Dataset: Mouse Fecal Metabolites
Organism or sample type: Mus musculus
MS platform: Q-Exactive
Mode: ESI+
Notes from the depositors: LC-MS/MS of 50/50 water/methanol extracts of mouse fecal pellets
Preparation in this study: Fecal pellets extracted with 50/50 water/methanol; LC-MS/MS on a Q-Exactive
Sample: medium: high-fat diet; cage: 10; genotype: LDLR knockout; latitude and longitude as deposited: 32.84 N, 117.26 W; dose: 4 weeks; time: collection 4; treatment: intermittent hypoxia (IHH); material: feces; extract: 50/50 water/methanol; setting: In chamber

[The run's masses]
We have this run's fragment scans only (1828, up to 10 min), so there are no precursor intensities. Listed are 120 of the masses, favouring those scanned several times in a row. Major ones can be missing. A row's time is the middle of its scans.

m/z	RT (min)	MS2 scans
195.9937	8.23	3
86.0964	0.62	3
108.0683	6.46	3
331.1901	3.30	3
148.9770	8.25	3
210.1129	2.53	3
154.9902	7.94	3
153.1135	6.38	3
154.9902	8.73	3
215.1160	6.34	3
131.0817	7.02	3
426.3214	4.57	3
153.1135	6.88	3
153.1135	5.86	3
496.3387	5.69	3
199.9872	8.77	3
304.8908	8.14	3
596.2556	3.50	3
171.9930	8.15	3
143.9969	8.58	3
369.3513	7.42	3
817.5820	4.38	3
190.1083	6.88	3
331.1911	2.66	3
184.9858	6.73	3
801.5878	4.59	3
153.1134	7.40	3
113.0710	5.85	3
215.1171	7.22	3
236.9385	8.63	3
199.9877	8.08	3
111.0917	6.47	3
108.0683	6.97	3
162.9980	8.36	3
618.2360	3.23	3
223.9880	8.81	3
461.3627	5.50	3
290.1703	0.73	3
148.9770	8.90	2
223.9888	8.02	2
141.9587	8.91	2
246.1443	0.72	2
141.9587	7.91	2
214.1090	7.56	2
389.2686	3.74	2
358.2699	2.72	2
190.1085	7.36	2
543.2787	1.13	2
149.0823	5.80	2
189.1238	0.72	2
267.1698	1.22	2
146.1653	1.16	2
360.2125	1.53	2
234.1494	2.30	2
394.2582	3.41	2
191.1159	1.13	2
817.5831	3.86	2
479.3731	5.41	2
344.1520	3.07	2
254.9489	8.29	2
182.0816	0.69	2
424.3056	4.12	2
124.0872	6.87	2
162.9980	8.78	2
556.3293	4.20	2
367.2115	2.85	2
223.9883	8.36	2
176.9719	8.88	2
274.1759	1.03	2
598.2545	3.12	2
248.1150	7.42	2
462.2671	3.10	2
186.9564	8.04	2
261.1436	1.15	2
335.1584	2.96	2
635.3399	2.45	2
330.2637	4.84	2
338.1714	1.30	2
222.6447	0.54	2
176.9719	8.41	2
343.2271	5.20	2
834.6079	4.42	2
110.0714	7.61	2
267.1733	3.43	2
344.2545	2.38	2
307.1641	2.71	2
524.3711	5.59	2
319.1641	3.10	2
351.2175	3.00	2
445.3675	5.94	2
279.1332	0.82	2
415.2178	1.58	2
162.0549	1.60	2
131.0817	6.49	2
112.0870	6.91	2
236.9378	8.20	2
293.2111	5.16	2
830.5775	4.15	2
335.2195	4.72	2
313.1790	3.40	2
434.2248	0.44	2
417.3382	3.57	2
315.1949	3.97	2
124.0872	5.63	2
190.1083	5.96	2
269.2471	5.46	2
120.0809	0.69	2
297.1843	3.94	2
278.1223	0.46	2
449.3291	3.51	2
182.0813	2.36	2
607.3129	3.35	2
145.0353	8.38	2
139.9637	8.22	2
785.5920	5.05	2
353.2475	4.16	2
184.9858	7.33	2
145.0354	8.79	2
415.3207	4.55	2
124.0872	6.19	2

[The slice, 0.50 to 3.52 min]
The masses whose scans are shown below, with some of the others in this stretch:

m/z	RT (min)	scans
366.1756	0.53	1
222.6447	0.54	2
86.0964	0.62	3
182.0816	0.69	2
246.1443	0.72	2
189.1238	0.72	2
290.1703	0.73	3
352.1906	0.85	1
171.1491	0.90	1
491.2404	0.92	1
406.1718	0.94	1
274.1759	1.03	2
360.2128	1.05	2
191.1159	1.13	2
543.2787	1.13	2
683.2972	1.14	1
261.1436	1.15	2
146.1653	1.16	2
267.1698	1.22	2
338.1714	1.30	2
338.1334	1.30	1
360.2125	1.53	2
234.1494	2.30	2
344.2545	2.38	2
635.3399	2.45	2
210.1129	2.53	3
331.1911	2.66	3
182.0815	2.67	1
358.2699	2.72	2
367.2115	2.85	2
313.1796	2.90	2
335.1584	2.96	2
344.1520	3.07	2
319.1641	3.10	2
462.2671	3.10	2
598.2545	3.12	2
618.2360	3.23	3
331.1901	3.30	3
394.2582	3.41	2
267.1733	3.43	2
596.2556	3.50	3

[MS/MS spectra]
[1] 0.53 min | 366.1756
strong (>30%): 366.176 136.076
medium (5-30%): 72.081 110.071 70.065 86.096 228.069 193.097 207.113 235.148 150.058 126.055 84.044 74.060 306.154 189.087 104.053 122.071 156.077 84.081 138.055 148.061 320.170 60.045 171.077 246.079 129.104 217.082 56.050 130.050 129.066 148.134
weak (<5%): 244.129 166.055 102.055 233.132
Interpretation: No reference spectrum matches. No formula scored well. Losses from the precursor: CH2O2 to 320.170, C2H4O2 to 306.154. Small ions: 148.134 C7H18NO2+, 130.050 C5H8NO3+, 102.055 C4H8NO2+, 86.096 C5H12N+, 84.081 C5H10N+, 84.044 C4H6NO+, 74.060 C3H8NO+, 72.081 C4H10N+, 70.065 C4H8N+, 60.045 C2H6NO+, 56.050 C3H6N+. Commonly read as 86.096 (leucine or isoleucine immonium), 70.065 (proline immonium), though other structures fit.

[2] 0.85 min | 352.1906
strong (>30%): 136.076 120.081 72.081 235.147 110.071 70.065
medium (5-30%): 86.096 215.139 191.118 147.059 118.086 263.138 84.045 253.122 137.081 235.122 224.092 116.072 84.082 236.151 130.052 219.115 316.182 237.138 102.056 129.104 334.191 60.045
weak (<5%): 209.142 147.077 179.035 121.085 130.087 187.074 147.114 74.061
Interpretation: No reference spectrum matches. No formula scored well. Small ions: 120.081 C8H10N+, 118.086 C5H12NO2+, 102.056 C4H8NO2+, 86.096 C5H12N+, 84.082 C5H10N+, 84.045 C4H6NO+, 72.081 C4H10N+, 70.065 C4H8N+, 60.045 C2H6NO+. Commonly read as 120.081 (phenylalanine immonium), 86.096 (leucine or isoleucine immonium), 70.065 (proline immonium), though other structures fit.

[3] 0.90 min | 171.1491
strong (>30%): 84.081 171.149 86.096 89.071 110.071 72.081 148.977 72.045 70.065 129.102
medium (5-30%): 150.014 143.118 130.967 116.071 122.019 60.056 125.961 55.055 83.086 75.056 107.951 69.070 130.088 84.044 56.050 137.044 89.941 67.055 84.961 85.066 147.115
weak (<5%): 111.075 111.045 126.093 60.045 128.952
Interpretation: C9H19N2O+; most likely C9H18N2O as [M+H]+. No structure assigned.
Fragment ions:
- 55.055 = C4H7+ (loss of C5H12N2O)
- 56.050 = C3H6N+ (loss of C6H13NO)
- 60.045 = C2H6NO+ (loss of C7H13N)
- 67.055 = C5H7+ (loss of C4H12N2O)
- 69.070 = C5H9+ (loss of C4H10N2O)
- 70.065 = C4H8N+ (loss of C5H11NO)
- 72.045 = C3H6NO+ (loss of C6H13N)
- 72.081 = C4H10N+ (loss of C5H9NO)
- 75.056 = C2H7N2O+ (loss of C7H12)
- 83.086 = C6H11+ (loss of C3H8N2O)
- 84.044 = C4H6NO+ (loss of C5H13N)
- 84.081 = C5H10N+ (loss of C4H9NO)
- 85.066 = C5H9O+ (loss of C4H10N2)
- 86.096 = C5H12N+ (loss of C4H7NO)
- 89.071 = C3H9N2O+ (loss of C6H10)
- 129.102 = C6H13N2O+ (loss of C3H6)
- 143.118 = C7H15N2O+ (loss of C2H4)
- 171.149 = precursor

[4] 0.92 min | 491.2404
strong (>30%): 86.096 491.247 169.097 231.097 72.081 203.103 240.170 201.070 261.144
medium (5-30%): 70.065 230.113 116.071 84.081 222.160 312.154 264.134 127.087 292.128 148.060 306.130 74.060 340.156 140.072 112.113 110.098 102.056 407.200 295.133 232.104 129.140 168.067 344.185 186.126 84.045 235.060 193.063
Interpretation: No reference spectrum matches. No formula scored well. Small ions: 116.071 C5H10NO2+, 112.113 C7H14N+, 110.098 C7H12N+, 102.056 C4H8NO2+, 86.096 C5H12N+, 84.081 C5H10N+, 84.045 C4H6NO+, 74.060 C3H8NO+, 72.081 C4H10N+, 70.065 C4H8N+. Commonly read as 86.096 (leucine or isoleucine immonium), 84.081 (lysine or pipecolate immonium), 70.065 (proline immonium), though other structures fit.

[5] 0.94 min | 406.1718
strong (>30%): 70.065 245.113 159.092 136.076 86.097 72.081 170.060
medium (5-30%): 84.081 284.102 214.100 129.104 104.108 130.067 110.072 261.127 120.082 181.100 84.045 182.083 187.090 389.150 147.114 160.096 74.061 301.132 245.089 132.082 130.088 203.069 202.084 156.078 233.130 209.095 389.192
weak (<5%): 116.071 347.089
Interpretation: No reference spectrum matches. No formula scored well. Small ions: 159.092 C10H11N2+, 132.082 C9H10N+, 104.108 C5H14NO+, 86.097 C5H12N+, 84.081 C5H10N+, 84.045 C4H6NO+, 74.061 C3H8NO+, 72.081 C4H10N+, 70.065 C4H8N+. Commonly read as 159.092 (tryptophan immonium), 104.108 (choline), 86.097 (leucine or isoleucine immonium), though other structures fit.

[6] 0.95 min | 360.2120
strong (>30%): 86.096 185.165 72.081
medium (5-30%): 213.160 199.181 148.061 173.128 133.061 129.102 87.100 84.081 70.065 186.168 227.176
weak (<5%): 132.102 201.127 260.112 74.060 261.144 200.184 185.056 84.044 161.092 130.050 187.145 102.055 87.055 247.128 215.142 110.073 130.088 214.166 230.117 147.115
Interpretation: [M+H]+ of C16H29N3O6; a weak lead is Leu-Val-Glu, CC(C)CC(N)C(=O)NC(C(=O)NC(CCC(=O)O)C(=O)O)C(C)C or something close to it.
Fragment ions:
- 70.065 = C4H8N+
- 72.081 = C4H10N+
- 84.081 = C5H10N+
- 86.096 = C5H12N+
- 129.102 = C6H13N2O+
- 132.102 = C6H14NO2+
- 133.061 = C4H9N2O3+
- 148.061 = C5H10NO4+
- 173.128 = C8H17N2O2+ (loss of C8H13NO4)
- 185.165 = C10H21N2O+ (loss of C6H9NO5)
- 199.181 = C11H23N2O+ (loss of C5H7NO5)
- 201.127 = C14H17O+
- 213.160 = C11H21N2O2+ (loss of C5H9NO4)
- 227.176 = C12H23N2O2+ (loss of C4H7NO4)
- 260.112 = C11H18NO6+ (loss of C5H12N2)
Possible structures for C16H29N3O6 [M+H]+ (probability):
- Leu-Val-Glu, CC(C)CC(N)C(=O)NC(C(=O)NC(CCC(=O)O)C(=O)O)C(C)C (8%)
- Val-Leu-Glu, CC(C)CC(NC(=O)C(N)C(C)C)C(=O)NC(CCC(=O)O)C(=O)O (6%)
- other (86%)

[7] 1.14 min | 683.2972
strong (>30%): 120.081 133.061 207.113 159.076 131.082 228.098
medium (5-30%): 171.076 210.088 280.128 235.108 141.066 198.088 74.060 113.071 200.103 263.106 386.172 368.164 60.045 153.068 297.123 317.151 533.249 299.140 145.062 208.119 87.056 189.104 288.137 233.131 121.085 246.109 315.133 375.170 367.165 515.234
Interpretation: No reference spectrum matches. No formula scored well. Small ions: 171.076 C7H11N2O3+, 159.076 C6H11N2O3+, 120.081 C8H10N+, 113.071 C5H9N2O+, 87.056 C3H7N2O+, 74.060 C3H8NO+, 60.045 C2H6NO+. Commonly read as 120.081 (phenylalanine immonium), though other structures fit.

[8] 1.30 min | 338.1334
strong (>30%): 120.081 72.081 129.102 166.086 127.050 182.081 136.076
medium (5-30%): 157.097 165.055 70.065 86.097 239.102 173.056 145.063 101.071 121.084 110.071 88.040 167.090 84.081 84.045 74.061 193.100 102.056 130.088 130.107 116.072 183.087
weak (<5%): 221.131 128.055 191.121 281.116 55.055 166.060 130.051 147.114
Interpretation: [M+H]+ of C15H19N3O6; a weak lead is Gly-Asp-Phe, NCC(=O)NC(CC(=O)O)C(=O)NC(Cc1ccccc1)C(=O)O or something close to it.
Fragment ions:
- 70.065 = C4H8N+
- 72.081 = C4H10N+
- 74.061 = C3H8NO+
- 84.045 = C4H6NO+
- 84.081 = C5H10N+
- 86.097 = C5H12N+
- 88.040 = C3H6NO2+
- 101.071 = C4H9N2O+
- 102.056 = C4H8NO2+
- 110.071 = C5H8N3+
- 120.081 = C8H10N+
- 127.050 = C5H7N2O2+
- 129.102 = C6H13N2O+
- 136.076 = C8H10NO+
- 145.063 = C8H7N3+•
- 157.097 = C7H13N2O2+ (loss of C8H7NO4)
- 165.055 = C9H9O3+ (loss of C6H11N3O3)
- 166.086 = C9H12NO2+ (loss of C6H8N2O4)
- 173.056 = C6H9N2O4+ (loss of C9H11NO2)
- 182.081 = C9H12NO3+ (loss of C6H8N2O3)
- 239.102 = C11H15N2O4+ (loss of C4H5NO2)
Possible structures for C15H19N3O6 [M+H]+ (probability):
- Gly-Asp-Phe, NCC(=O)NC(CC(=O)O)C(=O)NC(Cc1ccccc1)C(=O)O (28%)
- other (72%)

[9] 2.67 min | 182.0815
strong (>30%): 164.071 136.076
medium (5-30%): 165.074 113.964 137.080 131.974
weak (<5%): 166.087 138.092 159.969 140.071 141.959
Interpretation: Composition C9H12NO3+; not identified further. Possibly formed in the source.
Fragment ions:
- 136.076 = C8H10NO+ (loss of CH2O2)
- 164.071 = C9H10NO2+ (loss of H2O)

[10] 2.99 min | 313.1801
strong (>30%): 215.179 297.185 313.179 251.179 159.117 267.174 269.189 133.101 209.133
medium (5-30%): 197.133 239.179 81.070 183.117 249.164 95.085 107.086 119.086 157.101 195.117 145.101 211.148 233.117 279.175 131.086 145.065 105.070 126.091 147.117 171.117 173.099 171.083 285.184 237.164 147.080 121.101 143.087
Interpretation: Ion formula probably C20H25O3+.
Fragment ions:
- 81.070 = C6H9+
- 95.085 = C7H11+
- 105.070 = C8H9+
- 107.086 = C8H11+
- 119.086 = C9H11+ (loss of C11H14O3)
- 121.101 = C9H13+ (loss of C11H12O3)
- 131.086 = C10H11+ (loss of C10H14O3)
- 133.101 = C10H13+ (loss of C10H12O3)
- 145.065 = C10H9O+ (loss of C10H16O2)
- 145.101 = C11H13+ (loss of C9H12O3)
- 147.080 = C10H11O+ (loss of C10H14O2)
- 147.117 = C11H15+ (loss of C9H10O3)
- 157.101 = C12H13+ (loss of C8H12O3)
- 159.117 = C12H15+ (loss of C8H10O3)
- 171.117 = C13H15+ (loss of C7H10O3)
- 183.117 = C14H15+ (loss of C6H10O3)
- 195.117 = C15H15+ (loss of C5H10O3)
- 197.133 = C15H17+ (loss of C5H8O3)
- 209.133 = C16H17+ (loss of C4H8O3)
- 211.148 = C16H19+ (loss of C4H6O3)
- 215.179 = C16H23+ (loss of C4H2O3)
- 233.117 = C14H17O3+ (loss of C6H8)
- 237.164 = C18H21+ (loss of C2H4O3)
- 239.179 = C18H23+ (loss of C2H2O3)
- 249.164 = C19H21+ (loss of CH2O2 + H2O)
- 251.179 = C19H23+ (loss of CH2O3)
- 267.174 = C19H23O+ (loss of CH2O2)
- 269.189 = C19H25O+ (loss of CO2)
- 285.184 = C19H25O2+ (loss of CO)
- 313.179 = precursor

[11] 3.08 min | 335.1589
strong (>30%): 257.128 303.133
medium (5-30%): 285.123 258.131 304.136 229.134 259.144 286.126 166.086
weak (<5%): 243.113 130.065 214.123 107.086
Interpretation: C17H23N2O5+; most likely C17H22N2O5 as [M+H]+. No structure assigned.
Fragment ions:
- 166.086 = C9H12NO2+ (loss of C8H11NO3)
- 229.134 = C14H17N2O+ (loss of C3H6O4)
- 257.128 = C15H17N2O2+ (loss of C2H6O3)
- 259.144 = C15H19N2O2+ (loss of C2H4O3)
- 285.123 = C16H17N2O3+
- 303.133 = C16H19N2O4+ (loss of CH4O)

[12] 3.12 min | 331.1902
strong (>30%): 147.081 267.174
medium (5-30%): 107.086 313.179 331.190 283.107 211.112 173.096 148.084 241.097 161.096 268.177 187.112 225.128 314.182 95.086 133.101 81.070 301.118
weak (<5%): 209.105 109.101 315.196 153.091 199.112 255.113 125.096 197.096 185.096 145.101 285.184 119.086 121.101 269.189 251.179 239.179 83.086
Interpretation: Composition C20H27O4+; not identified further.
Fragment ions:
- 81.070 = C6H9+
- 95.086 = C7H11+
- 107.086 = C8H11+
- 109.101 = C8H13+
- 125.096 = C8H13O+
- 133.101 = C10H13+ (loss of C10H14O4)
- 147.081 = C10H11O+ (loss of C10H16O3)
- 153.091 = C9H13O2+ (loss of C11H14O2)
- 161.096 = C11H13O+ (loss of C9H14O3)
- 173.096 = C12H13O+ (loss of C8H14O3)
- 185.096 = C13H13O+ (loss of C7H14O3)
- 187.112 = C13H15O+ (loss of C7H12O3)
- 197.096 = C14H13O+ (loss of C6H14O3)
- 199.112 = C14H15O+ (loss of C6H12O3)
- 211.112 = C15H15O+ (loss of C5H12O3)
- 225.128 = C16H17O+ (loss of C4H10O3)
- 267.174 = C19H23O+ (loss of CH2O2 + H2O)
- 313.179 = C20H25O3+ (loss of H2O)
- 331.190 = precursor

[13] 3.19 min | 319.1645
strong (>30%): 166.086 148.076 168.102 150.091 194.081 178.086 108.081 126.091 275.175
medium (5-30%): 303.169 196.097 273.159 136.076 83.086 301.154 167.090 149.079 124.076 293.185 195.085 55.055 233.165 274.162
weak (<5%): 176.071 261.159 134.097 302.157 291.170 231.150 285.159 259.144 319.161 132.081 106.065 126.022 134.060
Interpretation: C17H23N2O4+; most likely C17H22N2O4 as [M+H]+. No structure assigned.
Fragment ions:
- 55.055 = C4H7+
- 83.086 = C6H11+
- 108.081 = C7H10N+
- 124.076 = C7H10NO+ (loss of C10H13NO3)
- 126.091 = C7H12NO+ (loss of C10H11NO3)
- 136.076 = C8H10NO+ (loss of C9H13NO3)
- 148.076 = C9H10NO+ (loss of C8H13NO3)
- 150.091 = C9H12NO+ (loss of C8H11NO3)
- 166.086 = C9H12NO2+ (loss of C8H11NO2)
- 168.102 = C9H14NO2+ (loss of C8H9NO2)
- 176.071 = C10H10NO2+ (loss of C7H13NO2)
- 178.086 = C10H12NO2+ (loss of C7H11NO2)
- 194.081 = C10H12NO3+ (loss of C7H11NO)
- 196.097 = C10H14NO3+ (loss of C7H9NO)
- 233.165 = C14H21N2O+ (loss of C3H2O3)
- 273.159 = C16H21N2O2+ (loss of CH2O2)
- 275.175 = C16H23N2O2+ (loss of CO2)
- 301.154 = C17H21N2O3+ (loss of H2O)

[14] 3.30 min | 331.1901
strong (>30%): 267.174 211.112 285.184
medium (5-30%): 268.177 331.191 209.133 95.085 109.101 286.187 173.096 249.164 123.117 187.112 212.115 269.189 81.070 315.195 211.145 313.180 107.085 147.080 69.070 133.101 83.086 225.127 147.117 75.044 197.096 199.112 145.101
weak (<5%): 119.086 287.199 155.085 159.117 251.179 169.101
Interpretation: Composition C20H27O4+; not identified further.
Fragment ions:
- 69.070 = C5H9+
- 75.044 = C3H7O2+
- 81.070 = C6H9+
- 83.086 = C6H11+
- 95.085 = C7H11+
- 107.085 = C8H11+
- 109.101 = C8H13+
- 119.086 = C9H11+
- 123.117 = C9H15+
- 133.101 = C10H13+ (loss of C10H14O4)
- 145.101 = C11H13+ (loss of C9H14O4)
- 147.080 = C10H11O+ (loss of C10H16O3)
- 147.117 = C11H15+ (loss of C9H12O4)
- 155.085 = C12H11+ (loss of C8H16O4)
- 159.117 = C12H15+ (loss of C8H12O4)
- 169.101 = C13H13+ (loss of C7H14O4)
- 173.096 = C12H13O+ (loss of C8H14O3)
- 187.112 = C13H15O+ (loss of C7H12O3)
- 197.096 = C14H13O+ (loss of C6H14O3)
- 199.112 = C14H15O+ (loss of C6H12O3)
- 209.133 = C16H17+ (loss of C4H10O4)
- 211.112 = C15H15O+ (loss of C5H12O3)
- 225.127 = C16H17O+ (loss of C4H10O3)
- 249.164 = C19H21+
- 251.179 = C19H23+ (loss of CH4O4)
- 267.174 = C19H23O+ (loss of CH2O2 + H2O)
- 269.189 = C19H25O+ (loss of CH2O3)
- 285.184 = C19H25O2+ (loss of CH2O2)
- 287.199 = C19H27O2+ (loss of CO2)
- 313.180 = C20H25O3+ (loss of H2O)
- 331.191 = precursor

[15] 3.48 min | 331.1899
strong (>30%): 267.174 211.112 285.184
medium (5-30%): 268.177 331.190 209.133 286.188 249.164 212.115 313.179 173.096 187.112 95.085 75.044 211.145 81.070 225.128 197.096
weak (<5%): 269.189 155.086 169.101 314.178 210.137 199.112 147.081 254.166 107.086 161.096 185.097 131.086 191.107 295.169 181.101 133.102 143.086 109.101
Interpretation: Composition C20H27O4+; not identified further.
Fragment ions:
- 75.044 = C3H7O2+
- 81.070 = C6H9+
- 95.085 = C7H11+
- 155.086 = C12H11+ (loss of C8H16O4)
- 169.101 = C13H13+ (loss of C7H14O4)
- 173.096 = C12H13O+ (loss of C8H14O3)
- 187.112 = C13H15O+ (loss of C7H12O3)
- 197.096 = C14H13O+ (loss of C6H14O3)
- 209.133 = C16H17+ (loss of C4H10O4)
- 211.112 = C15H15O+ (loss of C5H12O3)
- 225.128 = C16H17O+ (loss of C4H10O3)
- 249.164 = C19H21+
- 267.174 = C19H23O+ (loss of CH2O2 + H2O)
- 269.189 = C19H25O+ (loss of CH2O3)
- 285.184 = C19H25O2+ (loss of CH2O2)
- 313.179 = C20H25O3+ (loss of H2O)
- 331.190 = precursor

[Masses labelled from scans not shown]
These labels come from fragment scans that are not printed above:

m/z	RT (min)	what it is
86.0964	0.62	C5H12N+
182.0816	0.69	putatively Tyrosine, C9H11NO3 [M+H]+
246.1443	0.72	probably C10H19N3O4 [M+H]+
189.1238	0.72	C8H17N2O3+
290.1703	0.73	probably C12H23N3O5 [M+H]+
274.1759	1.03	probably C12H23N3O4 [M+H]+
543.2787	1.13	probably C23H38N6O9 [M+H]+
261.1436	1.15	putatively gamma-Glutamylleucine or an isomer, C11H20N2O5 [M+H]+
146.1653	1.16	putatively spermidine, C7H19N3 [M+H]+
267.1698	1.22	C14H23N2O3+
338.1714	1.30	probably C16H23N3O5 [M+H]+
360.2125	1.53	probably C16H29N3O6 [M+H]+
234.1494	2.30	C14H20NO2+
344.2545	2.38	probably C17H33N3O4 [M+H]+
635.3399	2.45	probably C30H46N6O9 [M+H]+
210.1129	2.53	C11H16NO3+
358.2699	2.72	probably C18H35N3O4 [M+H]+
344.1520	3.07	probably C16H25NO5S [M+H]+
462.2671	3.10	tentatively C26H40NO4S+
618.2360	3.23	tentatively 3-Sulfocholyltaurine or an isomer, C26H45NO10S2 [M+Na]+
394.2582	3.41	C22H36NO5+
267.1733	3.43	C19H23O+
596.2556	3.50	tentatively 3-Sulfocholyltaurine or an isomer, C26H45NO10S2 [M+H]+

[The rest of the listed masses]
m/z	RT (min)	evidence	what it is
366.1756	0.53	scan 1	unknown
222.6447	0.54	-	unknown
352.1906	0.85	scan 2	unknown
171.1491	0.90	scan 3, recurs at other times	probably C9H18N2O [M+H]+ (perhaps background, or a peak's tail)
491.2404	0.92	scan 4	unknown
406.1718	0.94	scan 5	unknown
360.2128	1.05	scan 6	tentatively Leu-Val-Glu or an isomer, C16H29N3O6 [M+H]+
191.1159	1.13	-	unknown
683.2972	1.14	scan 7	unknown
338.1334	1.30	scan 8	tentatively Gly-Asp-Phe or an isomer, C15H19N3O6 [M+H]+
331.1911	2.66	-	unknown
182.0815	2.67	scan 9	C9H12NO3+
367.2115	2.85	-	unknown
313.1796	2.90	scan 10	tentatively C20H25O3+
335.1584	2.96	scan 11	probably C17H22N2O5 [M+H]+
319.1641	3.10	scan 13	probably C17H22N2O4 [M+H]+
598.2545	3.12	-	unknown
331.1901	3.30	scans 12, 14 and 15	C20H27O4+